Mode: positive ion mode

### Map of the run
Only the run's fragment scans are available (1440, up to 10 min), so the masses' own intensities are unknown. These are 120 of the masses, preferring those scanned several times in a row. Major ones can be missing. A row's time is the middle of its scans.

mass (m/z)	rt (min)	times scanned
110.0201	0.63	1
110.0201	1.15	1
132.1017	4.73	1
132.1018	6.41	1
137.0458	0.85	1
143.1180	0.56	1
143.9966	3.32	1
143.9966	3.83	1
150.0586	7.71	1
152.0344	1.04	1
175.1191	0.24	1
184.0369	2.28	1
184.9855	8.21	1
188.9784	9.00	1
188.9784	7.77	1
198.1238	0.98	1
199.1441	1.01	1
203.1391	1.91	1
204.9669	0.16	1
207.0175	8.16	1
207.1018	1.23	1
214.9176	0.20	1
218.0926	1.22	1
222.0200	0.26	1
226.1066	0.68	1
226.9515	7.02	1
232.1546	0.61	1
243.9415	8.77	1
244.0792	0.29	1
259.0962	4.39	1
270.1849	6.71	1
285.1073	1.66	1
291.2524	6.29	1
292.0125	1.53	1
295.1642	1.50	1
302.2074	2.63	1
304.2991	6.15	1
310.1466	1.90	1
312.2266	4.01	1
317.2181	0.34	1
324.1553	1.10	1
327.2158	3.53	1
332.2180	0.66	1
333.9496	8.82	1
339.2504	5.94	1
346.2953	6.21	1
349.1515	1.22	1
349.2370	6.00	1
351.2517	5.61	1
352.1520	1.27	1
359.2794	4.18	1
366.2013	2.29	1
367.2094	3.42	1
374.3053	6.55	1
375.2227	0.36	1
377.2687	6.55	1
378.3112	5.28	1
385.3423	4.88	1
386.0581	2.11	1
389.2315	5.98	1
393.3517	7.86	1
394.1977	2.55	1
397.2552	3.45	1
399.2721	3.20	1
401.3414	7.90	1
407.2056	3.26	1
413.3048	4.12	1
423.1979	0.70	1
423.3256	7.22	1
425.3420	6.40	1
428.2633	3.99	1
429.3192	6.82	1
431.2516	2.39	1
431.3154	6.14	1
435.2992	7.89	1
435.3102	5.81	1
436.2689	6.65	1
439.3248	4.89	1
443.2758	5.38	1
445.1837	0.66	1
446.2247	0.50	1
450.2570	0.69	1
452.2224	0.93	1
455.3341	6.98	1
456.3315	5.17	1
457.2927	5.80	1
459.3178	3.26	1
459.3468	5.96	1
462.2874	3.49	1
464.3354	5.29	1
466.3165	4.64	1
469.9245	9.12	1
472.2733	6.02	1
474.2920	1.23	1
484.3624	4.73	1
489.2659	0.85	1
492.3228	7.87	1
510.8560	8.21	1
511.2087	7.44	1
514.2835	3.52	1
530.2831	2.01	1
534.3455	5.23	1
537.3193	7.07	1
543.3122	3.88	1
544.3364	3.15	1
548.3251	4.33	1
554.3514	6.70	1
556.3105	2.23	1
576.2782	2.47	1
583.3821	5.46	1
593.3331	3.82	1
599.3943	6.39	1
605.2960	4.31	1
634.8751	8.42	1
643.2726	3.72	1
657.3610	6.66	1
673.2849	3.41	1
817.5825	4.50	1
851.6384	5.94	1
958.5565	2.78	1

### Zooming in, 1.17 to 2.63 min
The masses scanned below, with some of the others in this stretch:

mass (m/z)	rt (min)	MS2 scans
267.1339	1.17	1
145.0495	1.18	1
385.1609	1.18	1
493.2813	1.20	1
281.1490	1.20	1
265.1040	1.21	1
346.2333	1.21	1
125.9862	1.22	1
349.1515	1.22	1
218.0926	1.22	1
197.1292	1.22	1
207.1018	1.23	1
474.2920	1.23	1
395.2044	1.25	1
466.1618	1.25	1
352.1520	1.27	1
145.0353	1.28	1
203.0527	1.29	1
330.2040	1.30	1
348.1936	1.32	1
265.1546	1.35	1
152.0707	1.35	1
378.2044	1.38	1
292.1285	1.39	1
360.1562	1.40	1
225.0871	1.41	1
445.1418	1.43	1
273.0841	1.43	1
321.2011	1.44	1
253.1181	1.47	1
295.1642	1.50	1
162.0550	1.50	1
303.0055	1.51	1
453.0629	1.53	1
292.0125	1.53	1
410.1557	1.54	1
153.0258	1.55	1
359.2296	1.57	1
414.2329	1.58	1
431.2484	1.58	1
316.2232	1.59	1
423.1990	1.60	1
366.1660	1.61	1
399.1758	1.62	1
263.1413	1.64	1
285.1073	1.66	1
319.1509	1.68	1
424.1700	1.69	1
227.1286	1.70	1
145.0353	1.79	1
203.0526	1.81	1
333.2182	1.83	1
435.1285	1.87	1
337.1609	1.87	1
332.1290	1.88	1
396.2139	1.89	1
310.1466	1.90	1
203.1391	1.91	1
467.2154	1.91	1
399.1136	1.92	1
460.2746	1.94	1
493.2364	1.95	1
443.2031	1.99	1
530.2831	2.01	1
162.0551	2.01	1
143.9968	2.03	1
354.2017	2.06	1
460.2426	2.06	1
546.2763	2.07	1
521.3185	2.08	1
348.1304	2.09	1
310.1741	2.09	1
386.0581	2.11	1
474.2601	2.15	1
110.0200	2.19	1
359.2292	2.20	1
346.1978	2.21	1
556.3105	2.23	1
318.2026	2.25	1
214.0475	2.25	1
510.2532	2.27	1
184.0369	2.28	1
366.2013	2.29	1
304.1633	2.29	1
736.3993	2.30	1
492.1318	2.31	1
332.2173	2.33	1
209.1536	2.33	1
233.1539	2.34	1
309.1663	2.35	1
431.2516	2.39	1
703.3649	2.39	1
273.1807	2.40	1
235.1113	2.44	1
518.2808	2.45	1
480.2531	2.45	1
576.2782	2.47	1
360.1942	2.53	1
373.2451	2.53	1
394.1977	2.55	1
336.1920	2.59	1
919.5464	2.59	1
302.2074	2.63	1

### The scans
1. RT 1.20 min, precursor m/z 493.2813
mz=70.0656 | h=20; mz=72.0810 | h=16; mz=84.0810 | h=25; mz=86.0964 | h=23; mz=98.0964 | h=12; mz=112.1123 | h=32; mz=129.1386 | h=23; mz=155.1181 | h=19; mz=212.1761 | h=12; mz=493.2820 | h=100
Tentatively O=C1C2c3cc(ccc3OC2c2ccc(O)cc2)C2CC(O)=NCCCN1CCCCNCCCN2 or a related isomer (C28H36N4O4, [M+H]+). Class: 2-arylbenzofuran flavonoids.
Candidates for C28H36N4O4 [M+H]+, with the chance of each:
O=C1C2c3cc(ccc3OC2c2ccc(O)cc2)C2CC(O)=NCCCN1CCCCNCCCN2: 0.36
O=C1CC2NCCCNCCCCN(CCCN1)C(=O)C1c3c(cccc32)OC1c1ccc(O)cc1: 0.12
O=C1CC2NCCCNCCCCN(CCCN1)C(=O)C=Cc1ccc(O)c(c1)Oc1ccc2cc1: 0.09
O=C1CC2NCCCCNCCCN(CCCN1)C(=O)C1c3cc2ccc3OC1c1ccc(O)cc1: 0.06
not listed: 0.37
Assigned peaks:
70.0656 = C4H8N+
72.0810 = C4H10N+
84.0810 = C5H10N+
86.0964 = C5H12N+
98.0964 = C6H12N+
112.1123 = C7H14N+
129.1386 = C7H17N2+
155.1181 = C8H15N2O+
212.1761 = C11H22N3O+
493.2820 = C28H37N4O4+ (precursor)

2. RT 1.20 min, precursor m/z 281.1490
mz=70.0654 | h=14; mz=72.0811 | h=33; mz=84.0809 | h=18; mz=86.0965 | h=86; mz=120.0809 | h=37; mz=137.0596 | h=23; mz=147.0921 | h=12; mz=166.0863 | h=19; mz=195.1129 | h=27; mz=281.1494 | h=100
Ion formula probably C14H21N2O4+.
Assigned peaks:
70.0654 = C4H8N+
72.0811 = C4H10N+
84.0809 = C5H10N+ loss of C9H11NO4
86.0965 = C5H12N+ loss of C9H9NO4
120.0809 = C8H10N+ loss of C6H11NO4
137.0596 = C8H9O2+ loss of C6H12N2O2
147.0921 = C9H11N2+ loss of C5H10O4
166.0863 = C9H12NO2+ loss of C5H9NO2
195.1129 = C10H15N2O2+ loss of C4H6O2
281.1494 = C14H21N2O4+ (precursor)

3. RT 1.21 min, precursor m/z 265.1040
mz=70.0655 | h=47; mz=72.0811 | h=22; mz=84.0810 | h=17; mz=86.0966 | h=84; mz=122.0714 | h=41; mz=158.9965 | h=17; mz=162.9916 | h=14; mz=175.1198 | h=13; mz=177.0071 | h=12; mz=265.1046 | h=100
Low-mass fragments fit 72.0811 C4H10N+, 70.0655 C4H8N+.

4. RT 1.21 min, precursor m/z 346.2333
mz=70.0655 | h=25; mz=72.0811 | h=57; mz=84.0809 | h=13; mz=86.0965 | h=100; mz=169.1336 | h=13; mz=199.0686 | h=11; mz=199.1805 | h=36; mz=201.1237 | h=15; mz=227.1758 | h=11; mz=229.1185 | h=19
Tentatively Leu-Thr-Ile, CCC(C)C(NC(=O)C(NC(=O)C(N)CC(C)C)C(C)O)C(=O)O or a related isomer (C16H31N3O5, [M+H]+). Class: Polypeptides.
Assigned peaks:
70.0655 = C4H8N+
72.0811 = C4H10N+
84.0809 = C5H10N+
86.0965 = C5H12N+
169.1336 = C9H17N2O+ loss of C7H15NO4
199.1805 = C11H23N2O+ loss of C5H9NO4
201.1237 = C9H17N2O3+ loss of C7H15NO2
227.1758 = C12H23N2O2+ loss of C4H9NO3
229.1185 = C10H17N2O4+ loss of C6H15NO

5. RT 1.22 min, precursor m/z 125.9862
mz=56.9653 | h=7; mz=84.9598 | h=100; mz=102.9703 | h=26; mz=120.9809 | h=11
Likely calcium adduct ion: CaC3H4NO2+.

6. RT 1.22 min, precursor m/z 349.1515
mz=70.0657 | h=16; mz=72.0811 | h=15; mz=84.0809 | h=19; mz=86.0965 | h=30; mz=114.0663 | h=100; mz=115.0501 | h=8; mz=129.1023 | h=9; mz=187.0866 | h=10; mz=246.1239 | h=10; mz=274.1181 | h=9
Ion formula probably C16H21N4O5+.
Assigned peaks:
70.0657 = C4H8N+
72.0811 = C4H10N+
84.0809 = C5H10N+
86.0965 = C5H12N+
114.0663 = C4H8N3O+
115.0501 = C4H7N2O2+
129.1023 = C6H13N2O+
187.0866 = C11H11N2O+ loss of C5H10N2O4
246.1239 = C13H16N3O2+ loss of C3H5NO3
274.1181 = C14H16N3O3+ loss of C2H5NO2

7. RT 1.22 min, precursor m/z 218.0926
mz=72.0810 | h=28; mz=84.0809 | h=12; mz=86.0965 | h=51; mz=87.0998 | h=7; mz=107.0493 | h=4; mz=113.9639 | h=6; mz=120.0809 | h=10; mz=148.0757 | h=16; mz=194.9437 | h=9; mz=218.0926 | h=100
Ion formula probably C11H12N3O2+.

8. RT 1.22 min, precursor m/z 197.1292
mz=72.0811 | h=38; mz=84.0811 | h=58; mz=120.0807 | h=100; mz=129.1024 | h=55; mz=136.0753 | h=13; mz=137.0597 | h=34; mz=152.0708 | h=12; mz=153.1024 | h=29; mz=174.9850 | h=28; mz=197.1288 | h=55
C10H17N2O2+; most likely C10H13NO2 as [M+NH4]+. No structure assigned.
Assigned peaks:
72.0811 = C4H10N+ loss of C6H7NO2
84.0811 = C5H10N+ loss of C5H7NO2
120.0807 = C8H10N+ loss of C2H7NO2
129.1024 = C6H13N2O+ loss of C4H4O
136.0753 = C8H10NO+ loss of C2H7NO
137.0597 = C8H9O2+ loss of C2H8N2
152.0708 = C8H10NO2+ loss of C2H7N
153.1024 = C8H13N2O+ loss of C2H4O
197.1288 = C10H17N2O2+ (precursor)

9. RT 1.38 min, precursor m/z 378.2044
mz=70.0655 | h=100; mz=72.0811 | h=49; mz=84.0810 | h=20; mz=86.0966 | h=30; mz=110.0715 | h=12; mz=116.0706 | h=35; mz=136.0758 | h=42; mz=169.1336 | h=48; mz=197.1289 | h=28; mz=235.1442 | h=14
Tentatively Val-Tyr-Pro, CC(C)C(N)C(=O)NC(Cc1ccc(O)cc1)C(=O)N1CCCC1C(=O)O or a related isomer (C19H27N3O5, [M+H]+). Class: Carboxylic acids and derivatives.
Candidates for C19H27N3O5 [M+H]+, with the chance of each:
Val-Tyr-Pro, CC(C)C(N)C(=O)NC(Cc1ccc(O)cc1)C(=O)N1CCCC1C(=O)O: 0.25
Tyr-Val-Pro, CC(C)C(NC(=O)C(N)Cc1ccc(O)cc1)C(=O)N1CCCC1C(=O)O: 0.21
not listed: 0.54
Assigned peaks:
70.0655 = C4H8N+
72.0811 = C4H10N+
84.0810 = C5H10N+
86.0966 = C5H12N+
110.0715 = C5H8N3+
116.0706 = C5H10NO2+
136.0758 = C8H10NO+
169.1336 = C9H17N2O+
197.1289 = C10H17N2O2+ loss of C9H11NO3
235.1442 = C13H19N2O2+ loss of C6H9NO3

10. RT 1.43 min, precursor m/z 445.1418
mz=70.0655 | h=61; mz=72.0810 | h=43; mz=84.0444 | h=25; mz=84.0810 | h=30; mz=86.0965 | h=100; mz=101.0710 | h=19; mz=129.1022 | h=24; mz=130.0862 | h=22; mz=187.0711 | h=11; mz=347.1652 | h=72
Ion formula probably C15H30N2O9PS+.
Assigned peaks:
70.0655 = C4H8N+
72.0810 = C4H10N+
84.0444 = C4H6NO+
84.0810 = C5H10N+
86.0965 = C5H12N+
101.0710 = C4H9N2O+
129.1022 = C6H13N2O+
130.0862 = C6H12NO2+
347.1652 = C15H27N2O5S+ loss of H3PO4

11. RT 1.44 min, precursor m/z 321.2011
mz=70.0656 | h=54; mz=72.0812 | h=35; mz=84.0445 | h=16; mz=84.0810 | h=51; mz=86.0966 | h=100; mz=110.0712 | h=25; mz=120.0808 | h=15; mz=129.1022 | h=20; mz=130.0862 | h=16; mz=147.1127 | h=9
Ranked ion formulas (unconfirmed): C14H29N2O6+ 0.17. Low-mass fragments fit 147.1127 C6H15N2O2+, 120.0808 C8H10N+, 110.0712 C5H8N3+, 86.0966 C5H12N+, 84.0810 C5H10N+, 84.0445 C4H6NO+, 72.0812 C4H10N+, 70.0656 C4H8N+.

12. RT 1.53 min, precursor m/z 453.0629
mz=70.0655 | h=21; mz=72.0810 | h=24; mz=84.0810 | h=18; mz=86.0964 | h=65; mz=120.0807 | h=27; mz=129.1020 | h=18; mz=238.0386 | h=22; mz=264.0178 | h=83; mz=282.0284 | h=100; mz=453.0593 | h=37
Ranked ion formulas (unconfirmed): C15H21N2O10S2+ 0.32. Low-mass fragments fit 120.0807 C8H10N+, 86.0964 C5H12N+, 84.0810 C5H10N+, 72.0810 C4H10N+, 70.0655 C4H8N+.

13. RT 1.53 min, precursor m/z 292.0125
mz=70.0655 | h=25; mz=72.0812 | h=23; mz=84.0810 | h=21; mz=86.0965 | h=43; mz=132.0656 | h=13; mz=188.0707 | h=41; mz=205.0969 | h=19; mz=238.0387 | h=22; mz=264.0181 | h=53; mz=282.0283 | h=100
Neutral losses: CO to 264.0181. Low-mass fragments fit 86.0965 C5H12N+, 84.0810 C5H10N+, 72.0812 C4H10N+, 70.0655 C4H8N+.

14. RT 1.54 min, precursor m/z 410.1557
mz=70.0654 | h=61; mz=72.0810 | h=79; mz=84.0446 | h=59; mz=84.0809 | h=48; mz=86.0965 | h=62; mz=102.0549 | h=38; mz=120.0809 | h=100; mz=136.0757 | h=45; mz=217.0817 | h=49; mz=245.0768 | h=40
Tentatively Glu-Asp-Phe, NC(CCC(=O)O)C(=O)NC(CC(=O)O)C(=O)NC(Cc1ccccc1)C(=O)O or a related isomer (C18H23N3O8, [M+H]+).
Assigned peaks:
70.0654 = C4H8N+
72.0810 = C4H10N+
84.0446 = C4H6NO+
84.0809 = C5H10N+
86.0965 = C5H12N+
102.0549 = C4H8NO2+
120.0809 = C8H10N+
136.0757 = C8H10NO+
217.0817 = C8H13N2O5+ loss of C10H11NO3
245.0768 = C9H13N2O6+ loss of C9H11NO2

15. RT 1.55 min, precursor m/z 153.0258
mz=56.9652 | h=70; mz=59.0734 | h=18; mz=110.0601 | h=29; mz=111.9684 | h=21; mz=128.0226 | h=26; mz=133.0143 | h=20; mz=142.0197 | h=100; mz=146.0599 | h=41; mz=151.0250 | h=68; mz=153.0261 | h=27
Not annotated.

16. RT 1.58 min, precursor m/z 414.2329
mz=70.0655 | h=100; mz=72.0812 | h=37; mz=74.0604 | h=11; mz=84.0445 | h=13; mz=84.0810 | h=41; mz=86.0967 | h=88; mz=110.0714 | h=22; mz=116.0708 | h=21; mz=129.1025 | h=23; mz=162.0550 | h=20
Low-mass fragments fit 129.1025 C6H13N2O+, 116.0708 C5H10NO2+, 86.0967 C5H12N+, 84.0810 C5H10N+, 84.0445 C4H6NO+, 74.0604 C3H8NO+, 72.0812 C4H10N+, 70.0655 C4H8N+.

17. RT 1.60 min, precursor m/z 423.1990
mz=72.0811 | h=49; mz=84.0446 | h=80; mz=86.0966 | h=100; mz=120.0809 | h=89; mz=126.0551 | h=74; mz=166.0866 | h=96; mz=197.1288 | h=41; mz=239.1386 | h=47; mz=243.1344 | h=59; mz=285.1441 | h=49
Neutral losses: C6H12O6 to 243.1344. Low-mass fragments fit 126.0551 C6H8NO2+, 120.0809 C8H10N+, 86.0966 C5H12N+, 84.0446 C4H6NO+, 72.0811 C4H10N+.

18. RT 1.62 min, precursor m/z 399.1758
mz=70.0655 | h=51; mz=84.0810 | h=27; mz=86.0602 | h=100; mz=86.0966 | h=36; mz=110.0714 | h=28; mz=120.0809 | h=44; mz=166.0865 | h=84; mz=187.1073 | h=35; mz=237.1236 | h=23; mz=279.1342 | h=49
C18H27N2O8+; most likely C18H26N2O8 as [M+H]+. No structure assigned.
Candidates for C18H26N2O8 [M+H]+, with the chance of each:
CC(NC1OC(CO)C(O)C(O)C1O)C(=O)NC(Cc1ccccc1)C(=O)O (in silico): 0.12
not listed: 0.88
Assigned peaks:
70.0655 = C4H8N+
84.0810 = C5H10N+
86.0602 = C4H8NO+
86.0966 = C5H12N+
120.0809 = C8H10N+
166.0865 = C9H12NO2+
187.1073 = C8H15N2O3+
237.1236 = C12H17N2O3+ loss of C6H10O5
279.1342 = C14H19N2O4+ loss of C4H8O4

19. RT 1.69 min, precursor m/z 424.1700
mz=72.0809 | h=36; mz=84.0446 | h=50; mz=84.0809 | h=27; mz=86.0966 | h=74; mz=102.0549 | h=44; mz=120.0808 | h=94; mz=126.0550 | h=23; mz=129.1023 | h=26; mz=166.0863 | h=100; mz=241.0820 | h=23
Tentatively Glu-Glu-Phe, NC(CCC(=O)O)C(=O)NC(CCC(=O)O)C(=O)NC(Cc1ccccc1)C(=O)O or a related isomer (C19H25N3O8, [M+H]+). Class: Polypeptides.
Assigned peaks:
72.0809 = C4H10N+
84.0446 = C4H6NO+
84.0809 = C5H10N+
86.0966 = C5H12N+
102.0549 = C4H8NO2+
120.0808 = C8H10N+
126.0550 = C6H8NO2+
129.1023 = C6H13N2O+
166.0863 = C9H12NO2+
241.0820 = C10H13N2O5+ loss of C9H13NO3

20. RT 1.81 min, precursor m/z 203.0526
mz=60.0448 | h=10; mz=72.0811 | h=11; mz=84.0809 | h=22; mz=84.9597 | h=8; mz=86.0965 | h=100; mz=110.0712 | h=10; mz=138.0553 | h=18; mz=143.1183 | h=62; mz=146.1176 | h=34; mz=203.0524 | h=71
Low-mass fragments fit 138.0553 C7H8NO2+, 110.0712 C5H8N3+, 60.0448 C2H6NO+.

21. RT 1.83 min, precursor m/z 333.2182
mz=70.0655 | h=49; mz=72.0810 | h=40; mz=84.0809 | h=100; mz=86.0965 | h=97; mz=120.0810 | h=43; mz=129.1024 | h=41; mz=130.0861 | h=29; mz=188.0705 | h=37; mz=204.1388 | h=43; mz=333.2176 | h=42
Ranked ion formulas (unconfirmed): C19H29N2O3+ 0.33. Low-mass fragments fit 129.1024 C6H13N2O+, 120.0810 C8H10N+, 86.0965 C5H12N+, 84.0809 C5H10N+, 72.0810 C4H10N+, 70.0655 C4H8N+.

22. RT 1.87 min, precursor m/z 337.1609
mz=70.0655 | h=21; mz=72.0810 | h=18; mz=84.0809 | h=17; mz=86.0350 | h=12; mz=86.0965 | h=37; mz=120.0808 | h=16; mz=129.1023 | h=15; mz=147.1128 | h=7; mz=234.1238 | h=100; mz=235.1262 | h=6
Likely metal adduct ion.

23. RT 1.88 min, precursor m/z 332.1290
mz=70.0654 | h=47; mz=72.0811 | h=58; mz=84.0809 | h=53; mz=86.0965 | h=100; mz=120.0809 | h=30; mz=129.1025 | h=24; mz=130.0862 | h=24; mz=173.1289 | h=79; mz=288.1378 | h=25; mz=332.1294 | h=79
Ion formula probably C16H23NNaO3S+. This ion alone may not settle the call.
Assigned peaks:
70.0654 = C4H8N+
72.0811 = C4H10N+
84.0809 = C5H10N+
86.0965 = C5H12N+
120.0809 = C8H10N+
130.0862 = C6H12NO2+
332.1294 = C16H23NNaO3S+ (precursor)

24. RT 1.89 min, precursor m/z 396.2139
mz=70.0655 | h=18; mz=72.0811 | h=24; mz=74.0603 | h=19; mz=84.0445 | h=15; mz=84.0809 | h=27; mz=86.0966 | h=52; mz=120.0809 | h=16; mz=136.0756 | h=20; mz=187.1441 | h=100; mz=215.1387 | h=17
C19H30N3O6+; most likely C19H29N3O6 as [M+H]+. No structure assigned. Class: Polypeptides.
Candidates for C19H29N3O6 [M+H]+, with the chance of each:
Thr-Leu-Tyr, CC(C)CC(NC(=O)C(N)C(C)O)C(=O)NC(Cc1ccc(O)cc1)C(=O)O: 0.27
Thr-Ile-Tyr, CCC(C)C(NC(=O)C(N)C(C)O)C(=O)NC(Cc1ccc(O)cc1)C(=O)O: 0.11
not listed: 0.62
Assigned peaks:
70.0655 = C4H8N+
72.0811 = C4H10N+
74.0603 = C3H8NO+
84.0445 = C4H6NO+
84.0809 = C5H10N+
86.0966 = C5H12N+
120.0809 = C8H10N+
136.0756 = C8H10NO+
187.1441 = C9H19N2O2+
215.1387 = C10H19N2O3+ loss of C9H11NO3

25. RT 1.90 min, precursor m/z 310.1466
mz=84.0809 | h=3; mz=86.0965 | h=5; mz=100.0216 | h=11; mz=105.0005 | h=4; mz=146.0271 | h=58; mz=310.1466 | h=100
C16H24NO3S+; most likely C16H23NO3S as [M+H]+. No structure assigned. This scan alone may not settle the call.
Assigned peaks:
84.0809 = C5H10N+
86.0965 = C5H12N+
100.0216 = C4H6NS+
105.0005 = C3H5O2S+
146.0271 = C5H8NO2S+ loss of C11H16O
310.1466 = C16H24NO3S+ (precursor)

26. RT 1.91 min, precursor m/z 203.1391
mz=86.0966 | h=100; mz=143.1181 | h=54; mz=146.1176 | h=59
Tentatively methyl (2S)-2-[(2-aminoacetyl)amino]-4-methylpentanoate, COC(=O)C(CC(C)C)NC(=O)CN or a related isomer (C9H18N2O3, [M+H]+). Class: Carboxylic acids and derivatives.
Assigned peaks:
86.0966 = C5H12N+ loss of C4H7NO3
143.1181 = C7H15N2O+ loss of C2H4O2
146.1176 = C7H16NO2+ loss of C2H3NO

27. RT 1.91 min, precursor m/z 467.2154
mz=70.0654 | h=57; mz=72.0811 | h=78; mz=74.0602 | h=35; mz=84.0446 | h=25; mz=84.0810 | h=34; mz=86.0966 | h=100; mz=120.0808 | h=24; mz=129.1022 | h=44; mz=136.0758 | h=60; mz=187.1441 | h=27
C21H31N4O8+; most likely C21H30N4O8 as [M+H]+. No structure assigned. This scan alone may not settle the call.
Candidates for C21H30N4O8 [M+H]+, with the chance of each:
CC(N)C(=O)NC(CCC(=O)O)C(=O)NC(C(=O)NC(Cc1ccccc1)C(=O)O)C(C)O: 0.41
not listed: 0.59
Assigned peaks:
70.0654 = C4H8N+
72.0811 = C4H10N+
74.0602 = C3H8NO+
84.0446 = C4H6NO+
84.0810 = C5H10N+
86.0966 = C5H12N+
120.0808 = C8H10N+
129.1022 = C6H13N2O+
136.0758 = C8H10NO+
187.1441 = C9H19N2O2+

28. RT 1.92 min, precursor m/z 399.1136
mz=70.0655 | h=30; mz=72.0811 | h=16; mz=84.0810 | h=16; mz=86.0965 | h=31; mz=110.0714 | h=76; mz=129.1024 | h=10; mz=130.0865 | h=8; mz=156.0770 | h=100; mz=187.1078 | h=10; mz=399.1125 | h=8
Ranked ion formulas (unconfirmed): C15H19N4O9+ 0.11. Low-mass fragments fit 130.0865 C6H12NO2+, 129.1024 C6H13N2O+, 110.0714 C5H8N3+, 86.0965 C5H12N+, 84.0810 C5H10N+, 72.0811 C4H10N+, 70.0655 C4H8N+.

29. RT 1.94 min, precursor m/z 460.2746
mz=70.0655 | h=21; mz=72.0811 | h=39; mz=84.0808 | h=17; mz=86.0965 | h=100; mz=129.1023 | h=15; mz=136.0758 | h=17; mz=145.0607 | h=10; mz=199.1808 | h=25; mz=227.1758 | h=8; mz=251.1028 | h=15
Ion formula probably C20H38N5O7+. This scan alone may not settle the call.
Assigned peaks:
70.0655 = C4H8N+
72.0811 = C4H10N+
84.0808 = C5H10N+
86.0965 = C5H12N+
129.1023 = C6H13N2O+
136.0758 = C8H10NO+
145.0607 = C5H9N2O3+
199.1808 = C11H23N2O+
227.1758 = C12H23N2O2+
251.1028 = C12H15N2O4+

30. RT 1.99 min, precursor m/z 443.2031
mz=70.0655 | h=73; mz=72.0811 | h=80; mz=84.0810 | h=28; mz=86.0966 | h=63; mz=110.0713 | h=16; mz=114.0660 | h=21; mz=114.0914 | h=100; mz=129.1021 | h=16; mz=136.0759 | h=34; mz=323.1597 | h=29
Ranked ion formulas (unconfirmed): C21H27N6O5+ 0.17. Low-mass fragments fit 136.0759 C8H10NO+, 114.0660 C4H8N3O+, 110.0713 C5H8N3+, 86.0966 C5H12N+, 84.0810 C5H10N+, 72.0811 C4H10N+, 70.0655 C4H8N+.

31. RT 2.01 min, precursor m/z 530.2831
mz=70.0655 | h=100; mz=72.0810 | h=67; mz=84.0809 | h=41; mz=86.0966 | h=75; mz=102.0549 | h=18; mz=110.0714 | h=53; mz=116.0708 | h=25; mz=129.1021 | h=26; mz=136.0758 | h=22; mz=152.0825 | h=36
Low-mass fragments fit 136.0758 C8H10NO+, 116.0708 C5H10NO2+, 110.0714 C5H8N3+, 102.0549 C4H8NO2+, 86.0966 C5H12N+, 84.0809 C5H10N+, 72.0810 C4H10N+, 70.0655 C4H8N+.

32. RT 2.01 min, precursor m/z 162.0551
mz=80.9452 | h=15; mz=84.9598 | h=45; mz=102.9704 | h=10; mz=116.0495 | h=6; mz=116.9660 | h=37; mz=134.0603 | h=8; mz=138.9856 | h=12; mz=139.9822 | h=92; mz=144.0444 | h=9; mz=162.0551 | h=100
Likely magnesium adduct ion: MgC3H12N3OS+.

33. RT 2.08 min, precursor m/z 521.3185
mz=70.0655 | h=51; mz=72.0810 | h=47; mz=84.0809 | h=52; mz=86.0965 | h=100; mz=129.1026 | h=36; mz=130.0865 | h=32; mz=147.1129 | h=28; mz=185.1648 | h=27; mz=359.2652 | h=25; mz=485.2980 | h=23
Neutral losses: 2 H2O to 485.2980, C6H10O5 to 359.2652. Low-mass fragments fit 147.1129 C6H15N2O2+, 130.0865 C6H12NO2+, 129.1026 C6H13N2O+, 86.0965 C5H12N+, 84.0809 C5H10N+, 72.0810 C4H10N+, 70.0655 C4H8N+.

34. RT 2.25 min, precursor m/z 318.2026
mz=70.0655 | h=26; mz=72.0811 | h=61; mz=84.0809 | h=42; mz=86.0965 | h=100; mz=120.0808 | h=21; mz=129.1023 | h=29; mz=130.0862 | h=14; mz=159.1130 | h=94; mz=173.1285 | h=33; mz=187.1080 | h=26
C14H28N3O5+; most likely C14H27N3O5 as [M+H]+. No structure assigned. Class: Carboxylic acids and derivatives.
Candidates for C14H27N3O5 [M+H]+, with the chance of each:
Ser-Val-Ile, CCC(C)C(NC(=O)C(NC(=O)C(N)CO)C(C)C)C(=O)O: 0.20
Ser-Val-Leu, CC(C)CC(NC(=O)C(NC(=O)C(N)CO)C(C)C)C(=O)O: 0.15
Ser-Leu-Val, CC(C)CC(NC(=O)C(N)CO)C(=O)NC(C(=O)O)C(C)C: 0.07
not listed: 0.58
Assigned peaks:
70.0655 = C4H8N+
72.0811 = C4H10N+
84.0809 = C5H10N+
86.0965 = C5H12N+
120.0808 = C8H10N+
129.1023 = C6H13N2O+ loss of C8H15NO4
130.0862 = C6H12NO2+ loss of C8H16N2O3
159.1130 = C7H15N2O2+ loss of C7H13NO3
173.1285 = C8H17N2O2+ loss of C6H11NO3
187.1080 = C8H15N2O3+ loss of C6H13NO2

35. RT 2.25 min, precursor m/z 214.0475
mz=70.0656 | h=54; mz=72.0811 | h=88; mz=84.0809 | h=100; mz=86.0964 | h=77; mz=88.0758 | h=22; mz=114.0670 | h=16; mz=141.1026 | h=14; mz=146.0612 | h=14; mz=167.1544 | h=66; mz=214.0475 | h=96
Ion formula C10H9NNaO3+; adduct and structure open. This ion alone may not settle the call.

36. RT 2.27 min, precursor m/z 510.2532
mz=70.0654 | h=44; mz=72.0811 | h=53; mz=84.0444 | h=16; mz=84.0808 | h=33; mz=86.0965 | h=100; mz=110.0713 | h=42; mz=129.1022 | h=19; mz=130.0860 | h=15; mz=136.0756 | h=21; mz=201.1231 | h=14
Ion formula probably C21H37N5NaO8+. This ion alone may not settle the call.
Assigned peaks:
70.0654 = C4H8N+
72.0811 = C4H10N+
84.0444 = C4H6NO+
84.0808 = C5H10N+
86.0965 = C5H12N+
110.0713 = C5H8N3+
129.1022 = C6H13N2O+
130.0860 = C6H12NO2+
136.0756 = C8H10NO+
201.1231 = C9H17N2O3+

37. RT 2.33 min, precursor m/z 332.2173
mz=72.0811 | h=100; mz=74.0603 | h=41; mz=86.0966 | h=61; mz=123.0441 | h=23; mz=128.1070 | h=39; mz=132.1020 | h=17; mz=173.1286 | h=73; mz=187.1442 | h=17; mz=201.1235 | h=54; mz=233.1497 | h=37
C15H30N3O5+; most likely C15H29N3O5 as [M+H]+. No structure assigned. Class: Polypeptides.
Candidates for C15H29N3O5 [M+H]+, with the chance of each:
Leu-Thr-Val, CC(C)CC(N)C(=O)NC(C(=O)NC(C(=O)O)C(C)C)C(C)O: 0.07
Val-Thr-Leu, CC(C)CC(NC(=O)C(NC(=O)C(N)C(C)C)C(C)O)C(=O)O: 0.07
not listed: 0.86
Assigned peaks:
72.0811 = C4H10N+
74.0603 = C3H8NO+
86.0966 = C5H12N+
123.0441 = C7H7O2+
128.1070 = C7H14NO+
132.1020 = C6H14NO2+
173.1286 = C8H17N2O2+ loss of C7H13NO3
187.1442 = C9H19N2O2+ loss of C6H11NO3
201.1235 = C9H17N2O3+ loss of C6H13NO2
233.1497 = C10H21N2O4+ loss of C5H9NO

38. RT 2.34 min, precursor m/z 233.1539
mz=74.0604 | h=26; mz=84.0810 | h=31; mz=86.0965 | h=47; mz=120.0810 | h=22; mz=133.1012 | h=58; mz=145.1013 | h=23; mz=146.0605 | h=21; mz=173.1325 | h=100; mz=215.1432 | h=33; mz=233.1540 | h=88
Neutral losses: H2O to 215.1432, C2H4O2 to 173.1325. Low-mass fragments fit 173.1325 C13H17+, 145.1013 C11H13+, 133.1012 C10H13+, 86.0965 C5H12N+, 84.0810 C5H10N+.

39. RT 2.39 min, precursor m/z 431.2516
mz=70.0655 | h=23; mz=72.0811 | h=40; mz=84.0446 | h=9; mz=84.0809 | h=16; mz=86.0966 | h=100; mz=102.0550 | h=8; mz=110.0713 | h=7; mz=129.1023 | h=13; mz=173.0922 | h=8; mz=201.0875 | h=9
Tentatively CCC(C)C(N)C(=O)NC(C)C(=O)NC(C(=O)NC(CCC(=O)O)C(=O)O)C(C)C or a related isomer (C19H34N4O7, [M+H]+).
Assigned peaks:
70.0655 = C4H8N+
72.0811 = C4H10N+
84.0446 = C4H6NO+
84.0809 = C5H10N+
86.0966 = C5H12N+
102.0550 = C4H8NO2+
110.0713 = C5H8N3+
129.1023 = C6H13N2O+
173.0922 = C7H13N2O3+
201.0875 = C8H13N2O4+

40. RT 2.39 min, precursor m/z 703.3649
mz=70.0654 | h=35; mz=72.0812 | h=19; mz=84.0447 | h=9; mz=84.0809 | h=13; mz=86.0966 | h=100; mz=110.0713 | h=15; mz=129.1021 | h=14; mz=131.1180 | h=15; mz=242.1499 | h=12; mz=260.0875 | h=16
Ion formula probably C29H51N8O12+. This scan alone may not settle the call.
Assigned peaks:
70.0654 = C4H8N+
72.0812 = C4H10N+
84.0447 = C4H6NO+
84.0809 = C5H10N+
86.0966 = C5H12N+
110.0713 = C5H8N3+
129.1021 = C6H13N2O+
131.1180 = C6H15N2O+
242.1499 = C11H20N3O3+
260.0875 = C9H14N3O6+

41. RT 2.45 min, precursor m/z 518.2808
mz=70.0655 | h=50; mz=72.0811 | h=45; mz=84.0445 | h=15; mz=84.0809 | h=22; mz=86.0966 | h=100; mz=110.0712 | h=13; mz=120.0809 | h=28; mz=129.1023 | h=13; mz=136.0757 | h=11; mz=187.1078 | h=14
Ion formula probably C22H40N5O9+. This scan alone may not settle the call.
Assigned peaks:
70.0655 = C4H8N+
72.0811 = C4H10N+
84.0445 = C4H6NO+
84.0809 = C5H10N+
86.0966 = C5H12N+
110.0712 = C5H8N3+
120.0809 = C8H10N+
129.1023 = C6H13N2O+
136.0757 = C8H10NO+
187.1078 = C8H15N2O3+

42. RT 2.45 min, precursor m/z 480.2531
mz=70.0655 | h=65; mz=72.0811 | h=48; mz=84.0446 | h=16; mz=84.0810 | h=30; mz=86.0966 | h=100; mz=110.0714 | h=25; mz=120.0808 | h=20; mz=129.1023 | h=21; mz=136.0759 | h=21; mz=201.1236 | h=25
Low-mass fragments fit 136.0759 C8H10NO+, 120.0808 C8H10N+, 86.0966 C5H12N+, 84.0810 C5H10N+, 84.0446 C4H6NO+, 72.0811 C4H10N+, 70.0655 C4H8N+.

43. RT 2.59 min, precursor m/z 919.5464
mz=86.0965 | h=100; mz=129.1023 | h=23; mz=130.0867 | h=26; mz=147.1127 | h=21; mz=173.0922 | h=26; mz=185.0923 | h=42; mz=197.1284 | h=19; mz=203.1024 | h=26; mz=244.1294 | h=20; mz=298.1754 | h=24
C40H75N10O14+; most likely C20H37N5O7 as [2M+H]+. No structure assigned. This ion alone may not settle the call.
Assigned peaks:
86.0965 = C5H12N+
129.1023 = C6H13N2O+
130.0867 = C6H12NO2+
147.1127 = C6H15N2O2+
173.0922 = C7H13N2O3+
185.0923 = C8H13N2O3+
197.1284 = C10H17N2O2+
203.1024 = C8H15N2O4+
298.1754 = C14H24N3O4+

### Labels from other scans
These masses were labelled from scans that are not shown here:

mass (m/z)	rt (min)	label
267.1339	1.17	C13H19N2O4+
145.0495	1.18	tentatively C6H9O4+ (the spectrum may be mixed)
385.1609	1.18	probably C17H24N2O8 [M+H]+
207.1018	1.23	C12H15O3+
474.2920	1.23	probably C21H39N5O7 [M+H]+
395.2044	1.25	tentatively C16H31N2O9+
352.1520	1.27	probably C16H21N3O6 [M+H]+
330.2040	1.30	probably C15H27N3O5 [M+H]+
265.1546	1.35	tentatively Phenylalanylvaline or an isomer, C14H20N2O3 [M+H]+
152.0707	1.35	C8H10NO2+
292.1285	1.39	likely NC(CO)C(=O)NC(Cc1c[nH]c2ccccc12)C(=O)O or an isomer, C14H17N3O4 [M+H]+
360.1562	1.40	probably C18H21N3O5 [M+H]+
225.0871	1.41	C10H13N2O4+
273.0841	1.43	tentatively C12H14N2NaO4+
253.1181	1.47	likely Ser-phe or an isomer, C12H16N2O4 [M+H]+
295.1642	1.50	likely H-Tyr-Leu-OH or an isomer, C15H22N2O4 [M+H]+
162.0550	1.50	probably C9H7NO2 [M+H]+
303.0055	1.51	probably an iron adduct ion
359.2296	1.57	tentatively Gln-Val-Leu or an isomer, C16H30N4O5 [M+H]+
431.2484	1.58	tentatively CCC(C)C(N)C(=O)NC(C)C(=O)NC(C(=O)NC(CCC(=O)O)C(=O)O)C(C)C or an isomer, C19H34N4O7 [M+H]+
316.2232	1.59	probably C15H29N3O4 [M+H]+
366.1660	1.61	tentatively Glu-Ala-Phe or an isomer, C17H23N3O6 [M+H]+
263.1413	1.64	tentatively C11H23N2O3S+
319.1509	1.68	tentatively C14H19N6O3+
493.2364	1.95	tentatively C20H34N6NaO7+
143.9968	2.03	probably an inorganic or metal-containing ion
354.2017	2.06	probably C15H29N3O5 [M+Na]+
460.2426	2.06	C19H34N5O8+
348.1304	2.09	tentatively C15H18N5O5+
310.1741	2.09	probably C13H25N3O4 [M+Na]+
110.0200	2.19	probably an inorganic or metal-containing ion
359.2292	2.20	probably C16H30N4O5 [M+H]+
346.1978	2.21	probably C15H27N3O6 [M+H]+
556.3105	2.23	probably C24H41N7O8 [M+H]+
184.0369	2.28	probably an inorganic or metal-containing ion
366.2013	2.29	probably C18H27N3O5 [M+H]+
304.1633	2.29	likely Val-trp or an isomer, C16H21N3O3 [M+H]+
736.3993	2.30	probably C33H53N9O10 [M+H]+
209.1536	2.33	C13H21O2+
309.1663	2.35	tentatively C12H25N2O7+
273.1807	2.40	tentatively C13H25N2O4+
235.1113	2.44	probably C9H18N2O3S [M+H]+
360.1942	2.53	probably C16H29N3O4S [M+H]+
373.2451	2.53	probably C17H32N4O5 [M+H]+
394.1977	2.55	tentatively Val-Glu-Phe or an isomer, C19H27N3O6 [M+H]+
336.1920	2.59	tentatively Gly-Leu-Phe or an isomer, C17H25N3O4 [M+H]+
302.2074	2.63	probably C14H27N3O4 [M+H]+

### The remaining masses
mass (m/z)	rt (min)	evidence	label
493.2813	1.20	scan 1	tentatively O=C1C2c3cc(ccc3OC2c2ccc(O)cc2)C2CC(O)=NCCCN1CCCCNCCCN2 or an isomer, C28H36N4O4 [M+H]+
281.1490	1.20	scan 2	tentatively C14H21N2O4+
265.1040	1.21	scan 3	not assigned
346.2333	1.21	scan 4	tentatively Leu-Thr-Ile or an isomer, C16H31N3O5 [M+H]+
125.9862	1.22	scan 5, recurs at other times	probably a calcium adduct ion (perhaps background, or a peak's tail)
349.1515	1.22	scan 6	tentatively C16H21N4O5+
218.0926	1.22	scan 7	tentatively C11H12N3O2+
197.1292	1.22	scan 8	probably C10H13NO2 [M+NH4]+
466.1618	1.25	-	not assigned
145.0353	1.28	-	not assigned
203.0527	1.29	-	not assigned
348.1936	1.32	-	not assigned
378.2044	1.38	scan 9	tentatively Val-Tyr-Pro or an isomer, C19H27N3O5 [M+H]+
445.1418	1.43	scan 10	tentatively C15H30N2O9PS+
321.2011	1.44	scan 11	not assigned
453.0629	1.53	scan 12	not assigned
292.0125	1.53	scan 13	not assigned
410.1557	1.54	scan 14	tentatively Glu-Asp-Phe or an isomer, C18H23N3O8 [M+H]+
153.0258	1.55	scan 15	not assigned
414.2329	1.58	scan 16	not assigned
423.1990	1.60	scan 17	not assigned
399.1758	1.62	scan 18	probably C18H26N2O8 [M+H]+
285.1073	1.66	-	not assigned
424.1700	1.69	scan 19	tentatively Glu-Glu-Phe or an isomer, C19H25N3O8 [M+H]+
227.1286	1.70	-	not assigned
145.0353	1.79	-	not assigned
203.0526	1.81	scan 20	not assigned
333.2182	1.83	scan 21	not assigned
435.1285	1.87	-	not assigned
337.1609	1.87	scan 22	probably a metal adduct ion
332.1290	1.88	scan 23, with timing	probably [M+Na]+ of the molecule that gives 310.1466 (C16H23NO3S)
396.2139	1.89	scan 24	probably C19H29N3O6 [M+H]+
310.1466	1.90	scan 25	probably C16H23NO3S [M+H]+
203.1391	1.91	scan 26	tentatively methyl (2S)-2-[(2-aminoacetyl)amino]-4-methylpentanoate or an isomer, C9H18N2O3 [M+H]+
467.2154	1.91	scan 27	probably C21H30N4O8 [M+H]+
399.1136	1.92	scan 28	not assigned
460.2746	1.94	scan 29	tentatively C20H38N5O7+
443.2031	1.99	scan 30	not assigned
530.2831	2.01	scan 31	not assigned
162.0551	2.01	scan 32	probably a magnesium adduct ion
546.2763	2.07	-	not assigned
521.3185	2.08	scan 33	not assigned
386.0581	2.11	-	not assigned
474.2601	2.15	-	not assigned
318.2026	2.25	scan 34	probably C14H27N3O5 [M+H]+
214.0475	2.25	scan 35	probably C10H9NNaO3+
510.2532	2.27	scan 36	tentatively C21H37N5NaO8+
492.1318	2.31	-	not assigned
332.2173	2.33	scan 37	probably C15H29N3O5 [M+H]+
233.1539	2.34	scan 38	not assigned
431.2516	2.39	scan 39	tentatively CCC(C)C(N)C(=O)NC(C)C(=O)NC(C(=O)NC(CCC(=O)O)C(=O)O)C(C)C or an isomer, C19H34N4O7 [M+H]+
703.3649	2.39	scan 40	tentatively C29H51N8O12+
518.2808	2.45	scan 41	tentatively C22H40N5O9+
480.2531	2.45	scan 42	not assigned
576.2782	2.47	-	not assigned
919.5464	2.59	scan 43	probably C20H37N5O7 [2M+H]+

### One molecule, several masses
- At 1.90 min, 2 masses probably come from one molecule, C16H23NO3S: 310.1466 [M+H]+ and 332.1290 [M+Na]+.